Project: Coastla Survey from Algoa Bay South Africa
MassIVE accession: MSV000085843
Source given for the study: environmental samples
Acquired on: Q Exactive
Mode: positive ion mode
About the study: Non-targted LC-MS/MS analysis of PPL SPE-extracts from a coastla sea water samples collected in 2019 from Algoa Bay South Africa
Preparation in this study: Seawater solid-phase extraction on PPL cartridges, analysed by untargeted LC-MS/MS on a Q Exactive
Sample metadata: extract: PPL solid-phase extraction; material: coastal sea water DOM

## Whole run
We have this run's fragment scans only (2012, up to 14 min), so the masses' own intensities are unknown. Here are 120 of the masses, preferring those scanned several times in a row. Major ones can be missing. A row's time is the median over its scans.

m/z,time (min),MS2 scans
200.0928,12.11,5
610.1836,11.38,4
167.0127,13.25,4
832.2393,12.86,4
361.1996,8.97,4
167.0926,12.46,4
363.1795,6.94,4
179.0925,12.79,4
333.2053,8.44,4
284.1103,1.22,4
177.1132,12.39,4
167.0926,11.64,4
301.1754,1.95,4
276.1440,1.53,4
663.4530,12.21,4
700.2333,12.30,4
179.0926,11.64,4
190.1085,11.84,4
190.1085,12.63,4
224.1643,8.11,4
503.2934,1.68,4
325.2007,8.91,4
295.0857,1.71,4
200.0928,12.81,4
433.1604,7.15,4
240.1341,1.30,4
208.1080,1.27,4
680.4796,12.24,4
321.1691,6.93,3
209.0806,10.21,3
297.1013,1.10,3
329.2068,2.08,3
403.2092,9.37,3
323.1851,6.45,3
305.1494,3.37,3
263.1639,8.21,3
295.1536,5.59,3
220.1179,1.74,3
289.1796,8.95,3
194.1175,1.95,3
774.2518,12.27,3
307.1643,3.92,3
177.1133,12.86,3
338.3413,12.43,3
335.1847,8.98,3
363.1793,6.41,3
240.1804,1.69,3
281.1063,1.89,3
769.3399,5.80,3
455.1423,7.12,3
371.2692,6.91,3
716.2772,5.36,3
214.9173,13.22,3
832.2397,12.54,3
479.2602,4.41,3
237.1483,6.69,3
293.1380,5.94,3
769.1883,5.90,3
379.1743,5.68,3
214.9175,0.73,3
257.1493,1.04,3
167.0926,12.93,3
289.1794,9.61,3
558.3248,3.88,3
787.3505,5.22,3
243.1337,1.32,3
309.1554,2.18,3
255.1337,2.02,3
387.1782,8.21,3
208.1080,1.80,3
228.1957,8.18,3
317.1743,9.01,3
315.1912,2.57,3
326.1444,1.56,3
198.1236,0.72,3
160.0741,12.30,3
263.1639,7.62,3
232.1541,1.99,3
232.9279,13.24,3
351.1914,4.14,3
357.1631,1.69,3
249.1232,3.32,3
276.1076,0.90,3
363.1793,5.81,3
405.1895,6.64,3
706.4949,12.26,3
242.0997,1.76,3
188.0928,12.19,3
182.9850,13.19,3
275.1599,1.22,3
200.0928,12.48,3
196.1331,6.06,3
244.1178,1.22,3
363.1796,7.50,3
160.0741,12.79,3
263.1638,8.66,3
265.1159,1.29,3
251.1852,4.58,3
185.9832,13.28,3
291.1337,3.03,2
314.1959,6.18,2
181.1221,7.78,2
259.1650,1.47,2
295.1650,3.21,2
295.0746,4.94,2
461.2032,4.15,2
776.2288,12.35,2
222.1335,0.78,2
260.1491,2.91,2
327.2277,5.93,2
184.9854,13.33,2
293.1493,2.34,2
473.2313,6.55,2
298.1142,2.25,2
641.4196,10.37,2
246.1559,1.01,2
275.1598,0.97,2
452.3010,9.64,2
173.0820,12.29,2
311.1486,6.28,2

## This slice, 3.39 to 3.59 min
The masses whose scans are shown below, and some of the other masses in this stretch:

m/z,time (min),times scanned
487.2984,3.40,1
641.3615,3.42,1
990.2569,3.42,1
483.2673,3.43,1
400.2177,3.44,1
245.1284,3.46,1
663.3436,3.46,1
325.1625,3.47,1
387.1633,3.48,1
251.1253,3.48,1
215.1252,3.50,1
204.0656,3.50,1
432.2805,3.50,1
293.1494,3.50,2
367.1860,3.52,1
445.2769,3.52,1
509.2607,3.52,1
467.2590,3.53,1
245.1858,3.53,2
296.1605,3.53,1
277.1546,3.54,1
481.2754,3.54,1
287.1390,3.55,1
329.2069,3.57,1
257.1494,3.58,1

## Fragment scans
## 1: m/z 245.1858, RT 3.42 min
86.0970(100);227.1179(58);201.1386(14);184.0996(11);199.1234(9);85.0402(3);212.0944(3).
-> [M+H]+ of C12H24N2O3; a weak lead is Leucylleucine, CC(C)CC(N)C(=O)NC(CC(C)C)C(=O)O or something close to it. Class: Carboxylic acids and derivatives.
Chance of each structure for C12H24N2O3 [M+H]+:
Leucylleucine, CC(C)CC(N)C(=O)NC(CC(C)C)C(=O)O, p=0.36
H-Leu-Ile-OH, CCC(C)C(NC(=O)C(N)CC(C)C)C(=O)O, p=0.04
H-Ile-Leu-OH, CCC(C)C(N)C(=O)NC(CC(C)C)C(=O)O, p=0.03
not listed, p=0.57
Annotated peaks:
m/z 86.0970 C5H12N+

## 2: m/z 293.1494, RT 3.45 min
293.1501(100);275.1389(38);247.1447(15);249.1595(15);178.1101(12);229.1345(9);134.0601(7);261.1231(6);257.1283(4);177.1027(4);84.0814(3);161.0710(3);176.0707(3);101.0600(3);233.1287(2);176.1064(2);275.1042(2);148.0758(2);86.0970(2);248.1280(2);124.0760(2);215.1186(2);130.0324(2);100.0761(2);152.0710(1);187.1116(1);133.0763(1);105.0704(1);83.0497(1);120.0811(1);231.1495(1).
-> C15H21N2O4+; most likely C15H20N2O4 as [M+H]+. No structure assigned.
Annotated peaks:
m/z 84.0814 C5H10N+
m/z 86.0970 C5H12N+
m/z 101.0600 C5H9O2+
m/z 124.0760 C7H10NO+
m/z 134.0601 C8H8NO+
m/z 148.0758 C9H10NO+
m/z 161.0710 C9H9N2O+
m/z 176.0707 C10H10NO2+
m/z 176.1064 C11H14NO+
m/z 177.1027 C10H13N2O+
m/z 178.1101 C10H14N2O+•
m/z 215.1186 C13H15N2O+ loss of C2H6O3
m/z 229.1345 C14H17N2O+ loss of CH2O2 + H2O
m/z 233.1287 C13H17N2O2+ loss of C2H4O2
m/z 247.1447 C14H19N2O2+ loss of CH2O2
m/z 248.1280 C14H18NO3+ loss of CH3NO
m/z 249.1595 C14H21N2O2+ loss of CO2
m/z 257.1283 C15H17N2O2+ loss of 2 H2O
m/z 261.1231 C14H17N2O3+ loss of CH4O
m/z 275.1389 C15H19N2O3+ loss of H2O
m/z 293.1501 C15H21N2O4+ (precursor)

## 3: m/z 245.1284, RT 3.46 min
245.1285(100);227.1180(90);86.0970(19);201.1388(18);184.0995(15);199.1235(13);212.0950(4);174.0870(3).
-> Composition C14H17N2O2+; not identified further.
Annotated peaks:
m/z 86.0970 C5H12N+
m/z 184.0995 C12H12N2+•
m/z 199.1235 C13H15N2+ loss of CH2O2
m/z 201.1388 C13H17N2+ loss of CO2
m/z 227.1180 C14H15N2O+ loss of H2O
m/z 245.1285 C14H17N2O2+ (precursor)

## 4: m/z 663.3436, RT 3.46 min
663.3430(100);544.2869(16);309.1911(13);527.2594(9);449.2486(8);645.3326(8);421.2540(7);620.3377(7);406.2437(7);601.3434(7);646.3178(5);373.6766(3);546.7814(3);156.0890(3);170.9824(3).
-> Tentative composition C28H48N8NaO9+.
Annotated peaks:
m/z 156.0890 C5H10N5O+
m/z 544.2869 C24H39N7NaO6+
m/z 601.3434 C27H46N8NaO6+ loss of CH2O3
m/z 620.3377 C27H47N7NaO8+ loss of HNCO
m/z 645.3326 C28H46N8NaO8+ loss of H2O
m/z 646.3178 C28H45N7NaO9+ loss of NH3
m/z 663.3430 C28H48N8NaO9+ (precursor)

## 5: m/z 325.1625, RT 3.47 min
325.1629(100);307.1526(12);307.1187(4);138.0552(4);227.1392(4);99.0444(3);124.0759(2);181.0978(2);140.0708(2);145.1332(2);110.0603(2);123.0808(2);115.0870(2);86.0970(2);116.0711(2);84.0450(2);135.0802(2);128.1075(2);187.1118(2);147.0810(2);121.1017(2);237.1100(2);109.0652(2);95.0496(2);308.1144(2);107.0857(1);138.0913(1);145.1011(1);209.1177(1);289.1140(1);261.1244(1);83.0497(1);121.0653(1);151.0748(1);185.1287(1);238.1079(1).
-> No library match. Formula: undetermined. Neutral losses: H2O to 307.1526. Low-mass fragments fit 145.1011 C11H13+, 140.0708 C7H10NO2+, 138.0913 C8H12NO+, 138.0552 C7H8NO2+, 128.1075 C7H14NO+, 124.0759 C7H10NO+, 123.0808 C8H11O+, 121.1017 C9H13+, 121.0653 C8H9O+, 116.0711 C5H10NO2+, 115.0870 C5H11N2O+, 110.0603 C6H8NO+, 109.0652 C7H9O+, 107.0857 C8H11+, 99.0444 C5H7O2+, 95.0496 C6H7O+, 86.0970 C5H12N+, 84.0450 C4H6NO+, 83.0497 C5H7O+.

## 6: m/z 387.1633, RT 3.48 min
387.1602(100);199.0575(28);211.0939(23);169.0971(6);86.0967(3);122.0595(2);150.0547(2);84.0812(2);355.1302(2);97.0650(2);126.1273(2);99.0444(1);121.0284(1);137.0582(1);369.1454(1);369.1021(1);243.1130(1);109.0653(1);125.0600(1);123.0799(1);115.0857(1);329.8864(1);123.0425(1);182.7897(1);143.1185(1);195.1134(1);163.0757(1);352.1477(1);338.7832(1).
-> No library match. Formula: undetermined. Low-mass fragments fit 99.0444 C5H7O2+, 97.0650 C6H9O+, 86.0967 C5H12N+, 84.0812 C5H10N+.

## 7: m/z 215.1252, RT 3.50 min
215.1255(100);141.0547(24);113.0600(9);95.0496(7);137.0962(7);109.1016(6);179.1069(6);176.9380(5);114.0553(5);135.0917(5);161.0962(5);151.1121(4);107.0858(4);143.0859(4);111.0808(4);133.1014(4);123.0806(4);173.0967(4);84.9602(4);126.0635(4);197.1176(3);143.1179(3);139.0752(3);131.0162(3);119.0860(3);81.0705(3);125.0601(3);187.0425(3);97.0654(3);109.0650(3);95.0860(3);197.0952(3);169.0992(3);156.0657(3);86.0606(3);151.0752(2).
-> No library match. Formula: undetermined. Low-mass fragments fit 156.0657 C7H10NO3+, 143.1179 C7H15N2O+, 141.0547 C7H9O3+, 135.0917 C8H11N2+.

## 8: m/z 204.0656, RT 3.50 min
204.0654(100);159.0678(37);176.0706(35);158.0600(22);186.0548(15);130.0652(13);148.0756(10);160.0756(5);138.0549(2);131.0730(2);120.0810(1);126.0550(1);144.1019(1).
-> C11H10NO3+; most likely C11H9NO3 as [M+H]+. No structure assigned.
Annotated peaks:
m/z 130.0652 C9H8N+ loss of C2H2O3
m/z 138.0549 C7H8NO2+ loss of C4H2O
m/z 148.0756 C9H10NO+ loss of C2O2
m/z 158.0600 C10H8NO+ loss of CH2O2
m/z 159.0678 C10H9NO+•
m/z 160.0756 C10H10NO+ loss of CO2
m/z 176.0706 C10H10NO2+ loss of CO
m/z 186.0548 C11H8NO2+ loss of H2O
m/z 204.0654 C11H10NO3+ (precursor)

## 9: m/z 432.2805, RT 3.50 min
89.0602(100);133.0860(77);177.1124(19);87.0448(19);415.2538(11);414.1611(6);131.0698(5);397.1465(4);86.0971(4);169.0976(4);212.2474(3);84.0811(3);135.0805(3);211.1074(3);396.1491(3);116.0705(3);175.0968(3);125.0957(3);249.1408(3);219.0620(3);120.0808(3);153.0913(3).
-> [M+NH4]+ of C18H38O10, probably Nonaethylene glycol, OCCOCCOCCOCCOCCOCCOCCOCCOCCO. Class: Organooxygen compounds.
Chance of each structure for C18H38O10 [M+NH4]+:
Nonaethylene glycol, OCCOCCOCCOCCOCCOCCOCCOCCOCCO, p=0.85
not listed, p=0.15
Annotated peaks:
m/z 87.0448 C4H7O2+
m/z 89.0602 C4H9O2+ from *CCOCCO
m/z 131.0698 C6H11O3+
m/z 133.0860 C6H13O3+ from *CCOCCOCCO
m/z 177.1124 C8H17O4+ from *CCOCCOCCOCCO
m/z 415.2538 C18H39O10+ loss of NH3

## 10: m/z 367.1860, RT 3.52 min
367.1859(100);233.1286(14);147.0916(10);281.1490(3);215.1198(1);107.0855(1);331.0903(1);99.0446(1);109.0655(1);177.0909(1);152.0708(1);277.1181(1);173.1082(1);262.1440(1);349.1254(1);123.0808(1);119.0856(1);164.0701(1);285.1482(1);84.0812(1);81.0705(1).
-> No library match. Ranked ion formulas (unconfirmed): C18H27N2O6+, score 0.43. Low-mass fragments fit 147.0916 C9H11N2+, 109.0655 C7H9O+, 107.0855 C8H11+, 99.0446 C5H7O2+.

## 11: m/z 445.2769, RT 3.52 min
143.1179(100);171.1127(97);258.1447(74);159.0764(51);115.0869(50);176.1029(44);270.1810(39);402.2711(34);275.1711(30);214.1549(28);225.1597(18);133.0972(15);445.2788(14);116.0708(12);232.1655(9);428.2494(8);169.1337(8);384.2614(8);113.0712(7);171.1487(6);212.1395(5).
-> C19H37N6O6+; most likely C19H36N6O6 as [M+H]+. No structure assigned.
Annotated peaks:
m/z 113.0712 C5H9N2O+
m/z 115.0869 C5H11N2O+
m/z 116.0708 C5H10NO2+
m/z 133.0972 C5H13N2O2+
m/z 143.1179 C7H15N2O+
m/z 159.0764 C6H11N2O3+
m/z 169.1337 C9H17N2O+
m/z 171.1127 C8H15N2O2+
m/z 176.1029 C6H14N3O3+
m/z 212.1395 C10H18N3O2+
m/z 214.1549 C10H20N3O2+
m/z 225.1597 C12H21N2O2+
m/z 232.1655 C10H22N3O3+
m/z 258.1447 C11H20N3O4+
m/z 270.1810 C13H24N3O3+
m/z 275.1711 C11H23N4O4+
m/z 384.2614 C18H34N5O4+ loss of CH3NO2
m/z 402.2711 C18H36N5O5+ loss of HNCO
m/z 445.2788 C19H37N6O6+ (precursor)

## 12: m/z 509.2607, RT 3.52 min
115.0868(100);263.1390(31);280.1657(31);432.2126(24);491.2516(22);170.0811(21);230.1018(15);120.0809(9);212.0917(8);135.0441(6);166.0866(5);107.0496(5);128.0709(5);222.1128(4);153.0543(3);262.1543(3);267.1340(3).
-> Tentative composition C24H37N4O8+. Another ion of the same compound would help confirm this.
Annotated peaks:
m/z 107.0496 C7H7O+
m/z 115.0868 C5H11N2O+
m/z 120.0809 C8H10N+
m/z 128.0709 C6H10NO2+
m/z 135.0441 C8H7O2+
m/z 166.0866 C9H12NO2+
m/z 170.0811 C8H12NO3+
m/z 212.0917 C10H14NO4+
m/z 263.1390 C14H19N2O3+
m/z 280.1657 C14H22N3O3+
m/z 432.2126 C22H30N3O6+ loss of C2H7NO2
m/z 491.2516 C24H35N4O7+ loss of H2O

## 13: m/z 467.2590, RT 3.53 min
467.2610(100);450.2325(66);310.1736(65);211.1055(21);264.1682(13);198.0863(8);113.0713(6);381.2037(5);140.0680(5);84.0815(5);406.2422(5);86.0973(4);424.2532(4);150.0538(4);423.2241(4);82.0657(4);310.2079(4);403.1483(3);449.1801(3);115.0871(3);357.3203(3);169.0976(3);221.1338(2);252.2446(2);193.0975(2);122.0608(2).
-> Comes out with scan 11, and the two masses fit one molecule, C19H36N6O6, as [M+H]+ there and [M+Na]+ here. The ion is then C19H36N6NaO6+.
Annotated peaks:
m/z 82.0657 C5H8N+
m/z 84.0815 C5H10N+
m/z 86.0973 C5H12N+
m/z 113.0713 C5H9N2O+
m/z 115.0871 C5H11N2O+
m/z 140.0680 C5H11NNaO2+
m/z 211.1055 C8H16N2NaO3+
m/z 406.2422 C18H33N5NaO4+ loss of CH3NO2
m/z 424.2532 C18H35N5NaO5+ loss of HNCO
m/z 450.2325 C19H33N5NaO6+ loss of NH3
m/z 467.2610 C19H36N6NaO6+ (precursor)

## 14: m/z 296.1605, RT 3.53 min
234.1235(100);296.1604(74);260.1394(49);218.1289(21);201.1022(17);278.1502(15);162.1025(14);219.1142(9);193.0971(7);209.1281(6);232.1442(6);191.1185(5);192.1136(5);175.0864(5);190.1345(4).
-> C14H22N3O4+; most likely C14H21N3O4 as [M+H]+. No structure assigned.
Annotated peaks:
m/z 162.1025 C9H12N3+
m/z 175.0864 C10H11N2O+
m/z 190.1345 C11H16N3+
m/z 191.1185 C11H15N2O+
m/z 192.1136 C10H14N3O+
m/z 193.0971 C10H13N2O2+
m/z 201.1022 C12H13N2O+
m/z 209.1281 C11H17N2O2+ loss of C3H5NO2
m/z 218.1289 C12H16N3O+ loss of C2H6O3
m/z 219.1142 C12H15N2O2+ loss of C2H7NO2
m/z 232.1442 C13H18N3O+ loss of CH2O2 + H2O
m/z 234.1235 C12H16N3O2+ loss of C2H6O2
m/z 260.1394 C14H18N3O2+ loss of 2 H2O
m/z 278.1502 C14H20N3O3+ loss of H2O
m/z 296.1604 C14H22N3O4+ (precursor)

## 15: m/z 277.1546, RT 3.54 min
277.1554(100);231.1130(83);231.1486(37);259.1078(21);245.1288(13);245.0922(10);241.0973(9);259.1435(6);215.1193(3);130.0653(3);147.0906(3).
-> C15H21N2O3+; most likely C15H20N2O3 as [M+H]+. No structure assigned.
Annotated peaks:
m/z 231.1130 C13H15N2O2+ loss of C2H6O
m/z 245.1288 C14H17N2O2+ loss of CH4O
m/z 277.1554 C15H21N2O3+ (precursor)

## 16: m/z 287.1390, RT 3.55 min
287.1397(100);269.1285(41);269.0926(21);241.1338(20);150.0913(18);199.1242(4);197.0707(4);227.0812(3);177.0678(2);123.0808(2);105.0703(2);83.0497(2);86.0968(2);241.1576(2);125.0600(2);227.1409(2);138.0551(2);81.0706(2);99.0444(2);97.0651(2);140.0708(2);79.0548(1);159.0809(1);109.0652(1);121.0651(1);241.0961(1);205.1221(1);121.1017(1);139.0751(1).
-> C16H19N2O3+; most likely C16H18N2O3 as [M+H]+. No structure assigned.
Annotated peaks:
m/z 83.0497 C5H7O+
m/z 86.0968 C5H12N+
m/z 105.0703 C8H9+
m/z 123.0808 C8H11O+
m/z 125.0600 C7H9O2+
m/z 150.0913 C9H12NO+
m/z 197.0707 C12H9N2O+ loss of C4H10O2
m/z 199.1242 C13H15N2+ loss of C3H4O3
m/z 227.0812 C13H11N2O2+ loss of C3H8O
m/z 241.1338 C15H17N2O+ loss of CH2O2
m/z 269.1285 C16H17N2O2+ loss of H2O
m/z 287.1397 C16H19N2O3+ (precursor)

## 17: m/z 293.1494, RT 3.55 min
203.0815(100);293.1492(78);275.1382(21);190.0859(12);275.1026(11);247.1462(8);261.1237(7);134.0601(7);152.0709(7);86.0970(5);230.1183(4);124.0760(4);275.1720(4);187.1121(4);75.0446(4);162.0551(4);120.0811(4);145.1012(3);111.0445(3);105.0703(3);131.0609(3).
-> Composition C15H21N2O4+; not identified further.
Annotated peaks:
m/z 86.0970 C5H12N+
m/z 124.0760 C7H10NO+
m/z 134.0601 C8H8NO+
m/z 152.0709 C8H10NO2+
m/z 190.0859 C11H12NO2+
m/z 203.0815 C11H11N2O2+ loss of C4H10O2
m/z 230.1183 C14H16NO2+ loss of CH5NO2
m/z 261.1237 C14H17N2O3+ loss of CH4O
m/z 293.1492 C15H21N2O4+ (precursor)

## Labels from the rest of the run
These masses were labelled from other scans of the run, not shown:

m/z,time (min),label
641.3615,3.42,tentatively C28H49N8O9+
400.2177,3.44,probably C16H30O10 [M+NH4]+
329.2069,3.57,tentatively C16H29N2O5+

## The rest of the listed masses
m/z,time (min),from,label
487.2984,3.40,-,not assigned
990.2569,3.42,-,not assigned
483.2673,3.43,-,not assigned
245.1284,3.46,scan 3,C14H17N2O2+
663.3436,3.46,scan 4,tentatively C28H48N8NaO9+
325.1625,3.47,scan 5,not assigned
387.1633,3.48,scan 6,not assigned
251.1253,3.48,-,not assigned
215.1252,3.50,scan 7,not assigned
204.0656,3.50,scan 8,probably C11H9NO3 [M+H]+
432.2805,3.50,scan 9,"likely Nonaethylene glycol, C18H38O10 [M+NH4]+, usually a lab contaminant"
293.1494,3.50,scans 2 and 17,probably C15H20N2O4 [M+H]+
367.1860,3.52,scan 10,not assigned
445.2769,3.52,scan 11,probably C19H36N6O6 [M+H]+
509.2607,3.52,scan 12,tentatively C24H37N4O8+
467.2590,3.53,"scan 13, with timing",probably [M+Na]+ of the molecule that gives 445.2769 (C19H36N6O6)
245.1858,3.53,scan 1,"tentatively Leucylleucine or an isomer, C12H24N2O3 [M+H]+"
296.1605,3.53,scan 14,probably C14H21N3O4 [M+H]+
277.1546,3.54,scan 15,probably C15H20N2O3 [M+H]+
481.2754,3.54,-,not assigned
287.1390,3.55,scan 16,probably C16H18N2O3 [M+H]+
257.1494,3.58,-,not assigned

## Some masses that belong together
- At 3.52 min, 2 masses probably come from one molecule, C19H36N6O6: 445.2769 [M+H]+ and 467.2590 [M+Na]+.